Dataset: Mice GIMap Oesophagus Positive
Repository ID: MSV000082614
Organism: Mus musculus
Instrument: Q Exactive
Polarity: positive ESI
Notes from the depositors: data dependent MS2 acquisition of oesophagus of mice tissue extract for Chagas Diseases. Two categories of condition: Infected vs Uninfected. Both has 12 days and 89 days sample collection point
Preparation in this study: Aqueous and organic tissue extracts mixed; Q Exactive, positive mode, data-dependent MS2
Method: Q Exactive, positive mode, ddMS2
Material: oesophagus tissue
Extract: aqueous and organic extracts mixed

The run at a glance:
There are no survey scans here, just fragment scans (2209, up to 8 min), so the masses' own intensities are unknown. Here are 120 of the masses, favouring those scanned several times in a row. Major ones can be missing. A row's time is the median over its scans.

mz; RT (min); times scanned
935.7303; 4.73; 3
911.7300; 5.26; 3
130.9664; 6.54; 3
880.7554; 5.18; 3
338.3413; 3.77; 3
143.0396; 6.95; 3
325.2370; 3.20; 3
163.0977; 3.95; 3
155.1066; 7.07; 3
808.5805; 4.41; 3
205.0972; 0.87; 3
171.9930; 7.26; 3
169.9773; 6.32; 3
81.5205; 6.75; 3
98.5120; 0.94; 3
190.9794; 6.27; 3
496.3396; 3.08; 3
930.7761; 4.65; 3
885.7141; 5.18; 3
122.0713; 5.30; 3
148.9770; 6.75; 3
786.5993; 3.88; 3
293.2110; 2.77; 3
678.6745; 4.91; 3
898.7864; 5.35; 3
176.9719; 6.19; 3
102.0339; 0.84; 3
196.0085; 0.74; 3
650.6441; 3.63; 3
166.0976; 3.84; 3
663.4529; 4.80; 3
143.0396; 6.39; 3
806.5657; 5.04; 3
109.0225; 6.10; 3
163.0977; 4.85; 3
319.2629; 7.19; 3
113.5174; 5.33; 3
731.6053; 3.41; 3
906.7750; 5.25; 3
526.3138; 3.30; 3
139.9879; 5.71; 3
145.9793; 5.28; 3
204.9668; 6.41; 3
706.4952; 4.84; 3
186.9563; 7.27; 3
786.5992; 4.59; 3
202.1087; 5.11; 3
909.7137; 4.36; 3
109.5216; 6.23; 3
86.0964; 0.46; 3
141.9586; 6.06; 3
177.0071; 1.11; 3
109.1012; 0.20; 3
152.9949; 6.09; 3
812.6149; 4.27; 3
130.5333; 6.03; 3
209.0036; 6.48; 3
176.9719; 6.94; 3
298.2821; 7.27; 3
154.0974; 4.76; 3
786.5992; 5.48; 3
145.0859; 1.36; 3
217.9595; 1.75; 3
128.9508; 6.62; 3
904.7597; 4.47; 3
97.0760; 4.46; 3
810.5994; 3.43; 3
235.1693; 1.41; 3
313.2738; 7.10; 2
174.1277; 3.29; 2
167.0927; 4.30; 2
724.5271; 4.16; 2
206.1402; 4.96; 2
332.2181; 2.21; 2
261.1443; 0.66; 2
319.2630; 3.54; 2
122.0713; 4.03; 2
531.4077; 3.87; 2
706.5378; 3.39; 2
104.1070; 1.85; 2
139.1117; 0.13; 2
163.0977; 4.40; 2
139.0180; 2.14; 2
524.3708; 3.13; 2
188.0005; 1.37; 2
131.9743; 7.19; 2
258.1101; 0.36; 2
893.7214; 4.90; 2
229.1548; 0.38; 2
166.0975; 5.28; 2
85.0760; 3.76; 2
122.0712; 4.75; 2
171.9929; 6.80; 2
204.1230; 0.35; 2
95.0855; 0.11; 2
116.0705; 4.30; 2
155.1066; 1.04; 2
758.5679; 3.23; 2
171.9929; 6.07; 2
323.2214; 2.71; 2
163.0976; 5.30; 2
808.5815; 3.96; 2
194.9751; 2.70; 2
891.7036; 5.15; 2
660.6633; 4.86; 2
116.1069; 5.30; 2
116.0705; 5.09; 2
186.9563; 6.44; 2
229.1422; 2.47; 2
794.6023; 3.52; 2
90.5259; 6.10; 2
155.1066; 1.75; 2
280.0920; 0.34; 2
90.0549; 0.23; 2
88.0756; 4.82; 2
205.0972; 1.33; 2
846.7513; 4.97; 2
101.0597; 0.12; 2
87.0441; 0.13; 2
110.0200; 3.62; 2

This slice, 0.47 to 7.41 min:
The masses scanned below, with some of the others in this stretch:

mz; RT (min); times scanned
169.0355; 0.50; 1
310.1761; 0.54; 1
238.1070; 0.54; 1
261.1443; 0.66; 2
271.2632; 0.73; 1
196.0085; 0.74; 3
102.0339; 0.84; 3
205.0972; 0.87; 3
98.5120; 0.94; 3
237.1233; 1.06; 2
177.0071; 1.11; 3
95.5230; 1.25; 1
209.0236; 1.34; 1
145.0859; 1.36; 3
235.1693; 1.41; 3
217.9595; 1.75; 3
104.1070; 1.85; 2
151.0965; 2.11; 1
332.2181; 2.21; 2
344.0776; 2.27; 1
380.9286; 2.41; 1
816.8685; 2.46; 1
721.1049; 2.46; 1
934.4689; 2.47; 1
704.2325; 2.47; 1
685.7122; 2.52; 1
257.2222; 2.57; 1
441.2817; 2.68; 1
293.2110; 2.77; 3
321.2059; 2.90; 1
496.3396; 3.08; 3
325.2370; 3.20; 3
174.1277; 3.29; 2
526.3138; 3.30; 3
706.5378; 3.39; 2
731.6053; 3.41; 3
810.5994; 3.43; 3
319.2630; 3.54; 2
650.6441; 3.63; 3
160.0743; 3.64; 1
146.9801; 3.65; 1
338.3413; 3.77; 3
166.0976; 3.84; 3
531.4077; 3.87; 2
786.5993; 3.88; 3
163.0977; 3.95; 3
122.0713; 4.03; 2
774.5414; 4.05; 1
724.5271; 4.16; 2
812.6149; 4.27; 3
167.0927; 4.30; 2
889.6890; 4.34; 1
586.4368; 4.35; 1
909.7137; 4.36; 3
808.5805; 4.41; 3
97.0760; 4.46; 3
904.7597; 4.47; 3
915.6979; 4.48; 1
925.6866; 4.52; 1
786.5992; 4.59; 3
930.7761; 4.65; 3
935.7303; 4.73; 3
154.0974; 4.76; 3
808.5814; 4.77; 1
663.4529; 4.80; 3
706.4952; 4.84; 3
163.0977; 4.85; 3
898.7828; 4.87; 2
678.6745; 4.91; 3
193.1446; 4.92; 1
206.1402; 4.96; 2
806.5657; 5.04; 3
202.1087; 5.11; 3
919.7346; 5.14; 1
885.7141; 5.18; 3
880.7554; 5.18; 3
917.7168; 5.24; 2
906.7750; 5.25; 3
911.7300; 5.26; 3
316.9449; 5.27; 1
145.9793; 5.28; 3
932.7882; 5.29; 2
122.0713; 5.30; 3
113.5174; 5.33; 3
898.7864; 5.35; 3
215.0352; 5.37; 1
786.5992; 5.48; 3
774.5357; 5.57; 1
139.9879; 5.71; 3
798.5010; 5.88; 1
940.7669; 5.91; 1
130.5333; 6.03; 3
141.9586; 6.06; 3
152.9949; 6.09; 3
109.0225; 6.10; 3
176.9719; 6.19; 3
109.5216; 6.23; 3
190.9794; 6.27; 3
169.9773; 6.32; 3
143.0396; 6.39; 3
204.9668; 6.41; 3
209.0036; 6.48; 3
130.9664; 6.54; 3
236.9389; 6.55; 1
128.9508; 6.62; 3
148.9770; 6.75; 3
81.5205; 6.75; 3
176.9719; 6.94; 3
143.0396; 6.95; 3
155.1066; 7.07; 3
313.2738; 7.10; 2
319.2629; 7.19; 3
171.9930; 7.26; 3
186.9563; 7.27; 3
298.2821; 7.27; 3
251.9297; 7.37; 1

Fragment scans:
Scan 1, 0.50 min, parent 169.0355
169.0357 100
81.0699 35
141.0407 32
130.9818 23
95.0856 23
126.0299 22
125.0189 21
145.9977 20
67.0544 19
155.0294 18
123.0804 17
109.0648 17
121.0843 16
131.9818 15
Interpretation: Tentative composition C5H5N4O3+. Much of the strong signal is not assigned to this ion.

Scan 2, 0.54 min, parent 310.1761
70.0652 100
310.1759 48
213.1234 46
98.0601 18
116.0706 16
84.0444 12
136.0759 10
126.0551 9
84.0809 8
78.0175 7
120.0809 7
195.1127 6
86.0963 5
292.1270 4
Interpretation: Likely Pro-Pro-Pro, O=C(O)C1CCCN1C(=O)C1CCCN1C(=O)C1CCCN1 or a close isomer (C15H23N3O4, [M+H]+). (p = 0.77). Class: Polypeptides.
Assigned peaks:
- 70.0652: C4H8N+
- 84.0444: C4H6NO+
- 84.0809: C5H10N+
- 86.0963: C5H12N+
- 98.0601: C5H8NO+
- 116.0706: C5H10NO2+ loss of C10H14N2O2
- 120.0809: C8H10N+ loss of C7H14N2O4
- 126.0551: C6H8NO2+ loss of C9H16N2O2
- 136.0759: C8H10NO+ loss of C7H14N2O3
- 195.1127: C10H15N2O2+ loss of C5H9NO2
- 213.1234: C10H17N2O3+ loss of C5H7NO
- 310.1759: precursor

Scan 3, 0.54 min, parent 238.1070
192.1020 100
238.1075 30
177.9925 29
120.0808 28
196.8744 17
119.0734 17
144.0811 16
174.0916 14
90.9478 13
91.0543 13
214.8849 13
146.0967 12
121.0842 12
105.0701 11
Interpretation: Likely formula C12H15NO4 ([M+H]+, ion C12H16NO4+). (p = 0.78).
Assigned peaks:
- 91.0543: C7H7+ loss of C5H9NO4
- 105.0701: C8H9+ loss of C4H7NO4
- 119.0734: C8H9N+•
- 120.0808: C8H10N+ loss of C4H6O4
- 144.0811: C10H10N+ loss of C2H6O4
- 146.0967: C10H12N+ loss of C2H4O4
- 174.0916: C11H12NO+ loss of CH2O2 + H2O
- 192.1020: C11H14NO2+ loss of CH2O2
- 238.1075: precursor

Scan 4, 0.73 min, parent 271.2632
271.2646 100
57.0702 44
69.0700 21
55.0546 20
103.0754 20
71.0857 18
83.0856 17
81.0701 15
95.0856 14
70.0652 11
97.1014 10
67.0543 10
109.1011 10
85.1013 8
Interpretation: Fragments with one fitting formula: 103.0754 C5H11O2+, 97.1014 C7H13+, 85.1013 C6H13+, 83.0856 C6H11+, 71.0857 C5H11+, 70.0652 C4H8N+, 69.0700 C5H9+, 67.0543 C5H7+, 57.0702 C4H9+, 55.0546 C4H7+. Often a marker: 70.0652 (proline immonium); isomers are possible.

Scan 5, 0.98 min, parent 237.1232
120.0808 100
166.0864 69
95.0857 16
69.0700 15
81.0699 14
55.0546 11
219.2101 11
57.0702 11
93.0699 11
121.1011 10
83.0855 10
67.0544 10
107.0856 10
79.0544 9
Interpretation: [M+H]+ of C12H16N2O3; a weak lead is Ala-phe, CC(N)C(=O)NC(Cc1ccccc1)C(=O)O or something close to it. (p = 0.60). Class: Carboxylic acids and derivatives.
Assigned peaks:
- 55.0546: C4H7+ loss of C8H10N2O3
- 57.0702: C4H9+ loss of C8H8N2O3
- 67.0544: C5H7+ loss of C7H10N2O3
- 69.0700: C5H9+ loss of C7H8N2O3
- 79.0544: C6H7+ loss of C6H10N2O3
- 81.0699: C6H9+ loss of C6H8N2O3
- 83.0855: C6H11+ loss of C6H6N2O3
- 93.0699: C7H9+ loss of C5H8N2O3
- 95.0857: C7H11+ loss of C5H6N2O3
- 107.0856: C8H11+ loss of C4H6N2O3
- 120.0808: C8H10N+ loss of C4H7NO3
- 121.1011: C9H13+ loss of C3H4N2O3
- 166.0864: C9H12NO2+ loss of C3H5NO
Ranked candidates for C12H16N2O3 [M+H]+:
- Ala-phe, CC(N)C(=O)NC(Cc1ccccc1)C(=O)O: 31%
- not listed: 69%

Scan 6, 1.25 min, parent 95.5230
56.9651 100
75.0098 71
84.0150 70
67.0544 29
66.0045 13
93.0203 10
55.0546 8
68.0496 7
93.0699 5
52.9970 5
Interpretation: No annotation.

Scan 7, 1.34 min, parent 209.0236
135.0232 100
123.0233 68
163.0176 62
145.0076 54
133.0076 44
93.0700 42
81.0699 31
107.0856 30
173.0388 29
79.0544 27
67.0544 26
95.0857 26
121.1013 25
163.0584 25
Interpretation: Precursor loses CH2O2 to 163.0176, CH2O2 + H2O to 145.0076, C2H2O3 to 135.0232, C3H2O3 to 123.0233.

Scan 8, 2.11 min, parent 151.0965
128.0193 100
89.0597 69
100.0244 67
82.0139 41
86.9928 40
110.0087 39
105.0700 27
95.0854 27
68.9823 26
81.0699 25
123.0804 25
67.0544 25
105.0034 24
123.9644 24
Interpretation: Likely formula C6H14O4 ([M+H]+, ion C6H15O4+). Much of the strong signal is not assigned to this ion.

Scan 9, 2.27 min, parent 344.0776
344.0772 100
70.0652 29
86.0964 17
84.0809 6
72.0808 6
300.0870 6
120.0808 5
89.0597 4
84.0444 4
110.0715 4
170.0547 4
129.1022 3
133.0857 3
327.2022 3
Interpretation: Precursor loses CO2 to 300.0870. Fragments with one fitting formula: 133.0857 C6H13O3+, 129.1022 C6H13N2O+, 120.0808 C8H10N+, 110.0715 C5H8N3+, 89.0597 C4H9O2+, 86.0964 C5H12N+, 84.0809 C5H10N+, 84.0444 C4H6NO+, 72.0808 C4H10N+, 70.0652 C4H8N+. Often a marker: 120.0808 (phenylalanine immonium), 89.0597 (polyethylene glycol unit), 86.0964 (leucine or isoleucine immonium); isomers are possible.

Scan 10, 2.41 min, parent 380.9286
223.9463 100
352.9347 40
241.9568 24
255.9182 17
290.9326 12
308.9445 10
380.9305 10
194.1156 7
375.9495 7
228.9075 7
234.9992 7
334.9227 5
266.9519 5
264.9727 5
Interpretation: Reads as inorganic or metal-containing ion. (p = 0.80)

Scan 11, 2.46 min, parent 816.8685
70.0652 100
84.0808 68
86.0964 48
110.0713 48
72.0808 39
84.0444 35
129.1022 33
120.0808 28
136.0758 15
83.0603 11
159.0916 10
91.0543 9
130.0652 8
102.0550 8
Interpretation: Fragments with one fitting formula: 159.0916 C10H11N2+, 136.0758 C8H10NO+, 130.0652 C9H8N+, 129.1022 C6H13N2O+, 120.0808 C8H10N+, 110.0713 C5H8N3+, 102.0550 C4H8NO2+, 91.0543 C7H7+, 86.0964 C5H12N+, 84.0808 C5H10N+, 84.0444 C4H6NO+, 83.0603 C4H7N2+, 72.0808 C4H10N+, 70.0652 C4H8N+. Often a marker: 136.0758 (tyrosine immonium), 120.0808 (phenylalanine immonium), 110.0713 (histidine immonium); isomers are possible.

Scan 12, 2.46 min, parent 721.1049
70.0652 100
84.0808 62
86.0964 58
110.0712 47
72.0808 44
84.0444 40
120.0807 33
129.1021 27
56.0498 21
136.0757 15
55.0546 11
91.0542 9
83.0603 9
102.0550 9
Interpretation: Fragments with one fitting formula: 136.0757 C8H10NO+, 129.1021 C6H13N2O+, 120.0807 C8H10N+, 110.0712 C5H8N3+, 102.0550 C4H8NO2+, 91.0542 C7H7+, 86.0964 C5H12N+, 84.0808 C5H10N+, 84.0444 C4H6NO+, 83.0603 C4H7N2+, 72.0808 C4H10N+, 70.0652 C4H8N+, 56.0498 C3H6N+, 55.0546 C4H7+. Often a marker: 136.0757 (tyrosine immonium), 120.0807 (phenylalanine immonium), 110.0712 (histidine immonium); isomers are possible.

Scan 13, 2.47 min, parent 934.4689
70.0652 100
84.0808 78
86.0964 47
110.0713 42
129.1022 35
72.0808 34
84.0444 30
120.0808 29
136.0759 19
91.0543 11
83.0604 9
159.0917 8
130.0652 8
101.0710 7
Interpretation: Fragments with one fitting formula: 159.0917 C10H11N2+, 136.0759 C8H10NO+, 130.0652 C9H8N+, 129.1022 C6H13N2O+, 120.0808 C8H10N+, 110.0713 C5H8N3+, 101.0710 C4H9N2O+, 91.0543 C7H7+, 86.0964 C5H12N+, 84.0808 C5H10N+, 84.0444 C4H6NO+, 83.0604 C4H7N2+, 72.0808 C4H10N+, 70.0652 C4H8N+. Often a marker: 136.0759 (tyrosine immonium), 120.0808 (phenylalanine immonium), 110.0713 (histidine immonium); isomers are possible.

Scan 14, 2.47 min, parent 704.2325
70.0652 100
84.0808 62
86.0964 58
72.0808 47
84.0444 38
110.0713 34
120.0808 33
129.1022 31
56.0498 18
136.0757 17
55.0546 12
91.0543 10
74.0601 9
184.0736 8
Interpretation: Fragments with one fitting formula: 136.0757 C8H10NO+, 129.1022 C6H13N2O+, 120.0808 C8H10N+, 110.0713 C5H8N3+, 91.0543 C7H7+, 86.0964 C5H12N+, 84.0808 C5H10N+, 84.0444 C4H6NO+, 74.0601 C3H8NO+, 72.0808 C4H10N+, 70.0652 C4H8N+, 56.0498 C3H6N+, 55.0546 C4H7+. Often a marker: 136.0757 (tyrosine immonium), 120.0808 (phenylalanine immonium), 110.0713 (histidine immonium); isomers are possible.

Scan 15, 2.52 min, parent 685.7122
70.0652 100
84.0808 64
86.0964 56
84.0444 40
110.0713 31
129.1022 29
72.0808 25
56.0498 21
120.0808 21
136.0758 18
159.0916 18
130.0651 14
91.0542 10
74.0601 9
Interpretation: Fragments with one fitting formula: 159.0916 C10H11N2+, 136.0758 C8H10NO+, 130.0651 C9H8N+, 129.1022 C6H13N2O+, 120.0808 C8H10N+, 110.0713 C5H8N3+, 91.0542 C7H7+, 86.0964 C5H12N+, 84.0808 C5H10N+, 84.0444 C4H6NO+, 74.0601 C3H8NO+, 72.0808 C4H10N+, 70.0652 C4H8N+, 56.0498 C3H6N+. Often a marker: 159.0916 (tryptophan immonium), 136.0758 (tyrosine immonium), 120.0808 (phenylalanine immonium); isomers are possible.

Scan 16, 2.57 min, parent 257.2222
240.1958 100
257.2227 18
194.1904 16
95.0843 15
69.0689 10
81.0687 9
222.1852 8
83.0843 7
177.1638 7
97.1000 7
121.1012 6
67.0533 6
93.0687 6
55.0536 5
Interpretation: Likely formula C14H28N2O2 ([M+H]+, ion C14H29N2O2+). (p = 0.78). Class: Fatty Acyls.
Assigned peaks:
- 55.0536: C4H7+
- 67.0533: C5H7+ loss of C9H22N2O2
- 121.1012: C9H13+
- 177.1638: C13H21+
- 194.1904: C13H24N+ loss of CH5NO2
- 222.1852: C14H24NO+ loss of H2O + NH3
- 240.1958: C14H26NO2+ loss of NH3
- 257.2227: precursor
Ranked candidates:
- tetradecanediamide, NC(=O)CCCCCCCCCCCCC(N)=O as [M+H]+: 44%
- 13-cyanotridecanoic acid, N#CCCCCCCCCCCCCC(=O)O as [M+NH4]+: 7%
- not listed: 49%

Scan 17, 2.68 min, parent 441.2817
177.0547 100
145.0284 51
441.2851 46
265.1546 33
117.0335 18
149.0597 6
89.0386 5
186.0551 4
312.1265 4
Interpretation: Tentative composition C22H42NaO7+. This ion alone may not settle the call. (p = 0.67).
Assigned peaks:
- 89.0386: C7H5+
- 117.0335: C8H5O+
- 145.0284: C9H5O2+
- 149.0597: C9H9O2+
- 177.0547: C10H9O3+
- 441.2851: precursor

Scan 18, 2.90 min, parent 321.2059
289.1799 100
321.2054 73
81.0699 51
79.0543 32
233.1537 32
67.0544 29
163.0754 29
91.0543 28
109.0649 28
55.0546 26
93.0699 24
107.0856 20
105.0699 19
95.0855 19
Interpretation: Tentatively the lipid FA 18:5;O2 methyl ester (C19H28O4, [M+H]+). (p = 0.67).
Assigned peaks:
- 55.0546: C4H7+
- 67.0544: C5H7+
- 79.0543: C6H7+
- 81.0699: C6H9+
- 91.0543: C7H7+
- 93.0699: C7H9+
- 95.0855: C7H11+
- 105.0699: C8H9+
- 107.0856: C8H11+
- 109.0649: C7H9O+
- 163.0754: C10H11O2+ loss of C9H18O2
- 233.1537: C15H21O2+ loss of C4H8O2
- 289.1799: C18H25O3+ loss of CH4O
- 321.2054: precursor

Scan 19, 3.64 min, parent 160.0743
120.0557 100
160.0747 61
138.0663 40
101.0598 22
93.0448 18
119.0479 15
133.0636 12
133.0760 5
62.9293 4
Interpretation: Precursor loses HCN to 133.0636. Fragments with one fitting formula: 120.0557 C6H6N3+, 101.0598 C5H9O2+, 93.0448 C5H5N2+.

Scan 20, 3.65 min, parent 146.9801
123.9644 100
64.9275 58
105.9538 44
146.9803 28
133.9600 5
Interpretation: Reads as inorganic or metal-containing ion. (p = 0.80)

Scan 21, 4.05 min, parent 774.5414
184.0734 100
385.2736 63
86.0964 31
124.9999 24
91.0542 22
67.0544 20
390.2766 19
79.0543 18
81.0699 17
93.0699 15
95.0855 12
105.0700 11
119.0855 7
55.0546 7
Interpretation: Ion formula C45H77NO7P+; adduct and structure open. (p = 0.91). Class: Glycerophospholipids. A better scan would help confirm this.
Assigned peaks:
- 55.0546: C4H7+
- 67.0544: C5H7+
- 79.0543: C6H7+
- 81.0699: C6H9+
- 86.0964: C5H12N+
- 91.0542: C7H7+
- 93.0699: C7H9+
- 95.0855: C7H11+
- 105.0700: C8H9+
- 119.0855: C9H11+
- 124.9999: C2H6O4P+
- 184.0734: C5H15NO4P+
- 385.2736: C25H37O3+
- 390.2766: C20H41NO4P+

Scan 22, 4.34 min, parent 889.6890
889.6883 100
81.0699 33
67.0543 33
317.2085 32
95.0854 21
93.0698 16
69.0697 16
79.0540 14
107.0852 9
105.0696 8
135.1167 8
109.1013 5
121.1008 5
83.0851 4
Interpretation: Fragments with one fitting formula: 135.1167 C10H15+, 121.1008 C9H13+, 109.1013 C8H13+, 107.0852 C8H11+, 105.0696 C8H9+, 95.0854 C7H11+, 93.0698 C7H9+, 83.0851 C6H11+, 81.0699 C6H9+, 79.0540 C6H7+, 69.0697 C5H9+, 67.0543 C5H7+.

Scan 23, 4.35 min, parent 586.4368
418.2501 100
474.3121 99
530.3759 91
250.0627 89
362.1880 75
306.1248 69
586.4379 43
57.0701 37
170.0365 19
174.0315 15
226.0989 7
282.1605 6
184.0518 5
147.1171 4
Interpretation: Likely formula C36H60NO3P ([M+H]+, ion C36H61NO3P+). (p = 0.79).
Assigned peaks:
- 57.0701: C4H9+
- 147.1171: C11H15+
- 174.0315: C6H9NO3P+
- 250.0627: C12H13NO3P+
- 306.1248: C16H21NO3P+
- 362.1880: C20H29NO3P+
- 418.2501: C24H37NO3P+ loss of C12H24
- 474.3121: C28H45NO3P+ loss of C8H16
- 530.3759: C32H53NO3P+ loss of C4H8
- 586.4379: precursor
Ranked candidates for C36H60NO3P [M+H]+:
- CCCCN(CCCC)P(=O)(Oc1ccc(C(C)(C)C)cc1C(C)(C)C)Oc1ccc(C(C)(C)C)cc1C(C)(C)C (in silico): 11%
- CC(C)(C)c1cc(C(C)(C)C)c(OP(N)(=O)Oc2c(C(C)(C)C)cc(C(C)(C)C)cc2C(C)(C)C)c(C(C)(C)C)c1 (in silico): 3%
- not listed: 86%

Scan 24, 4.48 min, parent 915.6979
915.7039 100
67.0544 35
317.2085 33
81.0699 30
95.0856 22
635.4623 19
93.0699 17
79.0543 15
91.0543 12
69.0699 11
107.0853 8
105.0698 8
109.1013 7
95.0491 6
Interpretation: Fragments with one fitting formula: 109.1013 C8H13+, 107.0853 C8H11+, 105.0698 C8H9+, 95.0856 C7H11+, 95.0491 C6H7O+, 93.0699 C7H9+, 91.0543 C7H7+, 81.0699 C6H9+, 79.0543 C6H7+, 69.0699 C5H9+, 67.0544 C5H7+. Often a marker: 91.0543 (benzyl or tropylium); isomers are possible.

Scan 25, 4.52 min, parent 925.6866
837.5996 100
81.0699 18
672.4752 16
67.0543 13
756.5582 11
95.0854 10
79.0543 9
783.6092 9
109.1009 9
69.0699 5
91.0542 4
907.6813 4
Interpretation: Tentative composition C55H98KO8+.
Assigned peaks:
- 67.0543: C5H7+
- 69.0699: C5H9+
- 79.0543: C6H7+
- 81.0699: C6H9+
- 91.0542: C7H7+
- 95.0854: C7H11+
- 109.1009: C8H13+
- 783.6092: C44H88KO8+ loss of C11H10
- 837.5996: C50H86KO7+ loss of C5H12O
- 907.6813: C55H96KO7+ loss of H2O

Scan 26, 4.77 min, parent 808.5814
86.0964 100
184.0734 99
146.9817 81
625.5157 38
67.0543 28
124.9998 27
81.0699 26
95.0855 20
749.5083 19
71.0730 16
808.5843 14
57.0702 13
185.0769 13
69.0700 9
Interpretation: Tentative composition C44H84NNaO8P+. (p = 0.52).
Assigned peaks:
- 57.0702: C4H9+
- 67.0543: C5H7+
- 69.0700: C5H9+
- 81.0699: C6H9+
- 86.0964: C5H12N+
- 95.0855: C7H11+
- 146.9817: C2H5NaO4P+
- 749.5083: C41H75NaO8P+ loss of C3H9N
- 808.5843: precursor

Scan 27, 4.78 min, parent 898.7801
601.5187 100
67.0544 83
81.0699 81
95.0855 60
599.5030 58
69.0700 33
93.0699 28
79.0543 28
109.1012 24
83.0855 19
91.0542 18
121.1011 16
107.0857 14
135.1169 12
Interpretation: Tentative composition C55H105NNaO6+. This ion alone may not settle the call. (p = 0.78).
Assigned peaks:
- 67.0544: C5H7+
- 69.0700: C5H9+
- 79.0543: C6H7+
- 81.0699: C6H9+
- 83.0855: C6H11+
- 91.0542: C7H7+
- 93.0699: C7H9+
- 95.0855: C7H11+
- 107.0857: C8H11+
- 109.1012: C8H13+
- 121.1011: C9H13+
- 135.1169: C10H15+
- 599.5030: C37H68NaO4+

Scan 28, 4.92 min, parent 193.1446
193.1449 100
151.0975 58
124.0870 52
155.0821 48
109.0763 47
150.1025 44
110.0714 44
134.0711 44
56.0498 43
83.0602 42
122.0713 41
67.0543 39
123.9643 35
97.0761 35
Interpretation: Tentative composition C10H17N4+. (p = 0.81).
Assigned peaks:
- 56.0498: C3H6N+ loss of C7H11N3
- 67.0543: C5H7+ loss of C5H10N4
- 83.0602: C4H7N2+ loss of C6H10N2
- 97.0761: C5H9N2+ loss of C5H8N2
- 109.0763: C6H9N2+ loss of C4H8N2
- 110.0714: C5H8N3+ loss of C5H9N
- 122.0713: C6H8N3+ loss of C4H9N
- 124.0870: C6H10N3+ loss of C4H7N
- 134.0711: C7H8N3+ loss of C3H9N
- 150.1025: C8H12N3+ loss of C2H5N
- 151.0975: C7H11N4+ loss of C3H6
- 193.1449: precursor

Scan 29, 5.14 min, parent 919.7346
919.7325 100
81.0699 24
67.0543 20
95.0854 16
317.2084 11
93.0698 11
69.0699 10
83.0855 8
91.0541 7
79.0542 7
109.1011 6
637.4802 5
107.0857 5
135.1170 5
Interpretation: Tentative composition C57H100NaO7+.
Assigned peaks:
- 67.0543: C5H7+
- 69.0699: C5H9+
- 79.0542: C6H7+
- 81.0699: C6H9+
- 83.0855: C6H11+
- 91.0541: C7H7+
- 93.0698: C7H9+
- 95.0854: C7H11+
- 107.0857: C8H11+
- 109.1011: C8H13+
- 135.1170: C10H15+
- 317.2084: C18H30NaO3+
- 637.4802: C39H66NaO5+
- 919.7325: precursor

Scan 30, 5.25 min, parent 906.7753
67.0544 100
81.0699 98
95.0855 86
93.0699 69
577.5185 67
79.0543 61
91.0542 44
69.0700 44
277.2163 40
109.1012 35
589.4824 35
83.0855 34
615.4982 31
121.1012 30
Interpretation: Tentative composition C55H104NO8+.
Assigned peaks:
- 67.0544: C5H7+
- 69.0700: C5H9+
- 79.0543: C6H7+
- 81.0699: C6H9+
- 83.0855: C6H11+
- 91.0542: C7H7+
- 93.0699: C7H9+
- 95.0855: C7H11+
- 109.1012: C8H13+
- 121.1012: C9H13+
- 277.2163: C18H29O2+
- 577.5185: C37H69O4+
- 589.4824: C37H65O5+

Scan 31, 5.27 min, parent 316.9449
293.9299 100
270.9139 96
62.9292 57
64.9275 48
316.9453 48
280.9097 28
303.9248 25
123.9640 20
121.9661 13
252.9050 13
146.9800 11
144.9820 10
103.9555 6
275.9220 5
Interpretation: Reads as inorganic or metal-containing ion. (p = 0.80)

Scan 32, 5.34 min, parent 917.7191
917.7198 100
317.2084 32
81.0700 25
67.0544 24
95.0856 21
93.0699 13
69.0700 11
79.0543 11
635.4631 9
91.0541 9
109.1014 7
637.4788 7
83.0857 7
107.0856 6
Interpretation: Tentative composition C57H98NaO7+.
Assigned peaks:
- 67.0544: C5H7+
- 69.0700: C5H9+
- 79.0543: C6H7+
- 81.0700: C6H9+
- 83.0857: C6H11+
- 91.0541: C7H7+
- 93.0699: C7H9+
- 95.0856: C7H11+
- 107.0856: C8H11+
- 109.1014: C8H13+
- 317.2084: C18H30NaO3+
- 635.4631: C39H64NaO5+
- 637.4788: C39H66NaO5+
- 917.7198: precursor

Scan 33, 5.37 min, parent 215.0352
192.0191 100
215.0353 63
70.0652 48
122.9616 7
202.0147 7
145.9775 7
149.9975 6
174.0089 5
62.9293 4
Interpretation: Probably not a sample metabolite as such: iron adduct ion, FeC6H13N3O2+. (p = 0.89)

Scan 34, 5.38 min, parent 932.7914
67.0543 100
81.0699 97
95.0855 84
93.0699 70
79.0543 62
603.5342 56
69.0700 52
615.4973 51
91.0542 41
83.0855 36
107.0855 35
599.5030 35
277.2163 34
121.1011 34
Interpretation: Tentative composition C57H106NO8+.
Assigned peaks:
- 67.0543: C5H7+
- 69.0700: C5H9+
- 79.0543: C6H7+
- 81.0699: C6H9+
- 83.0855: C6H11+
- 91.0542: C7H7+
- 93.0699: C7H9+
- 95.0855: C7H11+
- 107.0855: C8H11+
- 121.1011: C9H13+
- 277.2163: C18H29O2+
- 599.5030: C39H67O4+
- 603.5342: C39H71O4+
- 615.4973: C39H67O5+

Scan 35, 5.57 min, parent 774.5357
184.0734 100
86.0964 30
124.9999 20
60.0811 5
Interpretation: Fragments with one fitting formula: 86.0964 C5H12N+, 60.0811 C3H10N+.

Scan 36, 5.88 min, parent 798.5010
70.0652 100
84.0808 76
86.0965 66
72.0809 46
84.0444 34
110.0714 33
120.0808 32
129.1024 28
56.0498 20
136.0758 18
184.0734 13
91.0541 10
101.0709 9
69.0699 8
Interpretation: Fragments with one fitting formula: 136.0758 C8H10NO+, 129.1024 C6H13N2O+, 120.0808 C8H10N+, 110.0714 C5H8N3+, 101.0709 C4H9N2O+, 91.0541 C7H7+, 86.0965 C5H12N+, 84.0808 C5H10N+, 84.0444 C4H6NO+, 72.0809 C4H10N+, 70.0652 C4H8N+, 69.0699 C5H9+, 56.0498 C3H6N+. Often a marker: 136.0758 (tyrosine immonium), 120.0808 (phenylalanine immonium), 110.0714 (histidine immonium); isomers are possible.

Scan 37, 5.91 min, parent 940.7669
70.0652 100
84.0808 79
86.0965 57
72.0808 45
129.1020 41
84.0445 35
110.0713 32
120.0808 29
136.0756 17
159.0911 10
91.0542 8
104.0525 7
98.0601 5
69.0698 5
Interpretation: Fragments with one fitting formula: 159.0911 C10H11N2+, 136.0756 C8H10NO+, 129.1020 C6H13N2O+, 120.0808 C8H10N+, 110.0713 C5H8N3+, 98.0601 C5H8NO+, 91.0542 C7H7+, 86.0965 C5H12N+, 84.0808 C5H10N+, 84.0445 C4H6NO+, 72.0808 C4H10N+, 70.0652 C4H8N+, 69.0698 C5H9+. Often a marker: 136.0756 (tyrosine immonium), 120.0808 (phenylalanine immonium), 110.0713 (histidine immonium); isomers are possible.

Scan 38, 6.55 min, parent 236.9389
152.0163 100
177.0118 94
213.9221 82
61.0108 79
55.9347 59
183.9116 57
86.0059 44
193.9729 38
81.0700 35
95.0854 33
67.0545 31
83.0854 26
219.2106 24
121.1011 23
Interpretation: Unassigned.

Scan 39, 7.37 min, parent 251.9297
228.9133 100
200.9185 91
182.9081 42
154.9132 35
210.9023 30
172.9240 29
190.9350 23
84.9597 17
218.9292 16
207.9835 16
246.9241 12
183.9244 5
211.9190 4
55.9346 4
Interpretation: Reads as inorganic or metal-containing ion. (p = 0.80)

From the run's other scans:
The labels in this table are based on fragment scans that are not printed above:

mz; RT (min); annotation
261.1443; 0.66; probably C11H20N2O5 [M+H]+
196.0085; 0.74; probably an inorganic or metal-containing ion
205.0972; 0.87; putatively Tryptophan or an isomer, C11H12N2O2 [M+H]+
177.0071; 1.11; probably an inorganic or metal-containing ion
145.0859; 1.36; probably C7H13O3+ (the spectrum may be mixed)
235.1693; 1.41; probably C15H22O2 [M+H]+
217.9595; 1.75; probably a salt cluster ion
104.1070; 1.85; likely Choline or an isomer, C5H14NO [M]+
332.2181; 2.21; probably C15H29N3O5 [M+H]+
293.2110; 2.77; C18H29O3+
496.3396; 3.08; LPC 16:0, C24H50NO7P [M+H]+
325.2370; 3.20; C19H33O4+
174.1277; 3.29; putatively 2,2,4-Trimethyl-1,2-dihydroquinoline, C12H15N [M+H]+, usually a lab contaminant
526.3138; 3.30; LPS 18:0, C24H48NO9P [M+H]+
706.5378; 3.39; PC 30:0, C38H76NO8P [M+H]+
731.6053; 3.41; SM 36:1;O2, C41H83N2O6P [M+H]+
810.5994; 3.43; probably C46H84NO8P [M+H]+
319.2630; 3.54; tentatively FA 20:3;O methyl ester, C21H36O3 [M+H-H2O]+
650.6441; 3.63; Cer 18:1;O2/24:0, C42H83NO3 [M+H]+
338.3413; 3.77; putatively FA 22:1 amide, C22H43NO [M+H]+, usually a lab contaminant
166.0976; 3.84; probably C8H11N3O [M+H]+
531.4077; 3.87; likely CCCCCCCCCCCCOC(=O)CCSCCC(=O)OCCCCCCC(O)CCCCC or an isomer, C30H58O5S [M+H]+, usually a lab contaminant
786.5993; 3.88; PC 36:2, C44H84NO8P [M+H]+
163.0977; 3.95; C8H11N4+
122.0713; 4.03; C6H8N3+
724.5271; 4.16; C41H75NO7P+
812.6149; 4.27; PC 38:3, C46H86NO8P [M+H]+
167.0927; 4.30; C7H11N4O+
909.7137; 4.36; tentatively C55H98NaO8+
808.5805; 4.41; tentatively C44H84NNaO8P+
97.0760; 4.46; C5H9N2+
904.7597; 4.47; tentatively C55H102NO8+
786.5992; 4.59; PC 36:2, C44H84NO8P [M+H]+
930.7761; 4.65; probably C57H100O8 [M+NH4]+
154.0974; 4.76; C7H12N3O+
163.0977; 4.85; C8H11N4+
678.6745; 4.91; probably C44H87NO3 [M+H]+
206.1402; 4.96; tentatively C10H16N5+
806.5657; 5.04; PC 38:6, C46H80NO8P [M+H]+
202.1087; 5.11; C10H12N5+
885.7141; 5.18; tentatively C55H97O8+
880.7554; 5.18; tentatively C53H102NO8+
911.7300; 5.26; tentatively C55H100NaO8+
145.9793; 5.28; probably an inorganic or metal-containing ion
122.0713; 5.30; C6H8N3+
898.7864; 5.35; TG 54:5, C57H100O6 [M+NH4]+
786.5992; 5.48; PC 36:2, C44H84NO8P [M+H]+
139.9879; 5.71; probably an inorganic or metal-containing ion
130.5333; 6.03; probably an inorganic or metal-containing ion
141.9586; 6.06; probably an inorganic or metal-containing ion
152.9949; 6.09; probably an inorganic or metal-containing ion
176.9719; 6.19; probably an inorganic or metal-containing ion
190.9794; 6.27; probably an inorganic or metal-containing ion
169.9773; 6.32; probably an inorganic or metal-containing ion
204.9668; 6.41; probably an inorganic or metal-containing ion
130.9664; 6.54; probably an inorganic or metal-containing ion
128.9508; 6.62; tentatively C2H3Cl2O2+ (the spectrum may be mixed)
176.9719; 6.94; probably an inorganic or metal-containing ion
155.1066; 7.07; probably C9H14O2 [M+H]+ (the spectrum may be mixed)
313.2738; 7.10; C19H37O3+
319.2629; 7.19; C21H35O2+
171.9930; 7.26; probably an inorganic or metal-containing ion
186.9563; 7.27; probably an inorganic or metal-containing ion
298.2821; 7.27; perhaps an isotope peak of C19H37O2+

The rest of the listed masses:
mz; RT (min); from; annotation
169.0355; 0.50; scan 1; tentatively C5H5N4O3+ (the spectrum may be mixed)
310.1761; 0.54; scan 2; likely Pro-Pro-Pro or an isomer, C15H23N3O4 [M+H]+
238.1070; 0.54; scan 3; probably C12H15NO4 [M+H]+
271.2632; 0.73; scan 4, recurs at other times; unknown (perhaps background, or a peak's tail)
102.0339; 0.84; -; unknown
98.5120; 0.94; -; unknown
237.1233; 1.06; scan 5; tentatively Ala-phe or an isomer, C12H16N2O3 [M+H]+
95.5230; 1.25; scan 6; unknown
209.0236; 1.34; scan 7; unknown
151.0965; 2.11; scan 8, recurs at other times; probably C6H14O4 [M+H]+ (the spectrum may be mixed) (perhaps background, or a peak's tail)
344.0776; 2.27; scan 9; unknown
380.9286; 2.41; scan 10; probably an inorganic or metal-containing ion
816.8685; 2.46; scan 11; unknown
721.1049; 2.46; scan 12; unknown
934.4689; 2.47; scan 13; unknown
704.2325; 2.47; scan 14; unknown
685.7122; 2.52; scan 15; unknown
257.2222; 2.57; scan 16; probably C14H28N2O2 [M+H]+
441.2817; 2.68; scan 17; tentatively C22H42NaO7+
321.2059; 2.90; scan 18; tentatively FA 18:5;O2 methyl ester, C19H28O4 [M+H]+
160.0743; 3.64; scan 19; unknown
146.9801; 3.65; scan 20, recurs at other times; probably an inorganic or metal-containing ion (perhaps background, or a peak's tail)
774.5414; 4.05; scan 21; probably C45H77NO7P+
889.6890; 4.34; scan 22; unknown
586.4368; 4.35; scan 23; probably C36H60NO3P [M+H]+
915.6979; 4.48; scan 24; unknown
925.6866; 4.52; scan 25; tentatively C55H98KO8+
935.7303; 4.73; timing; probably [M+Na]+ of the molecule that gives 930.7761 (C57H100O8)
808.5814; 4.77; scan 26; tentatively C44H84NNaO8P+
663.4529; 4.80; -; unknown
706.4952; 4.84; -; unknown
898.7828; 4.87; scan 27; tentatively C55H105NNaO6+
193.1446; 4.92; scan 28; tentatively C10H17N4+
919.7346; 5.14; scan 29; tentatively C57H100NaO7+
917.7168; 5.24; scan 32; tentatively C57H98NaO7+
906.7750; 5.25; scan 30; tentatively C55H104NO8+
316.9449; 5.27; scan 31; probably an inorganic or metal-containing ion
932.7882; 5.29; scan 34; tentatively C57H106NO8+
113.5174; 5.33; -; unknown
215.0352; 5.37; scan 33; probably an iron adduct ion
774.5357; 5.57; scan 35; unknown
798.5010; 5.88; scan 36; unknown
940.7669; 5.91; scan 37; unknown
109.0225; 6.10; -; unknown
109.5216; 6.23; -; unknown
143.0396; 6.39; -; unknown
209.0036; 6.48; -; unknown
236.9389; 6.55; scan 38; unknown
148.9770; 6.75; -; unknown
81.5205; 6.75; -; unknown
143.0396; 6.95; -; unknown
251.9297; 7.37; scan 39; probably an inorganic or metal-containing ion

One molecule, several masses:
- At 4.65 min, 2 masses probably come from one molecule, C57H100O8: 930.7761 [M+NH4]+ and 935.7303 [M+Na]+.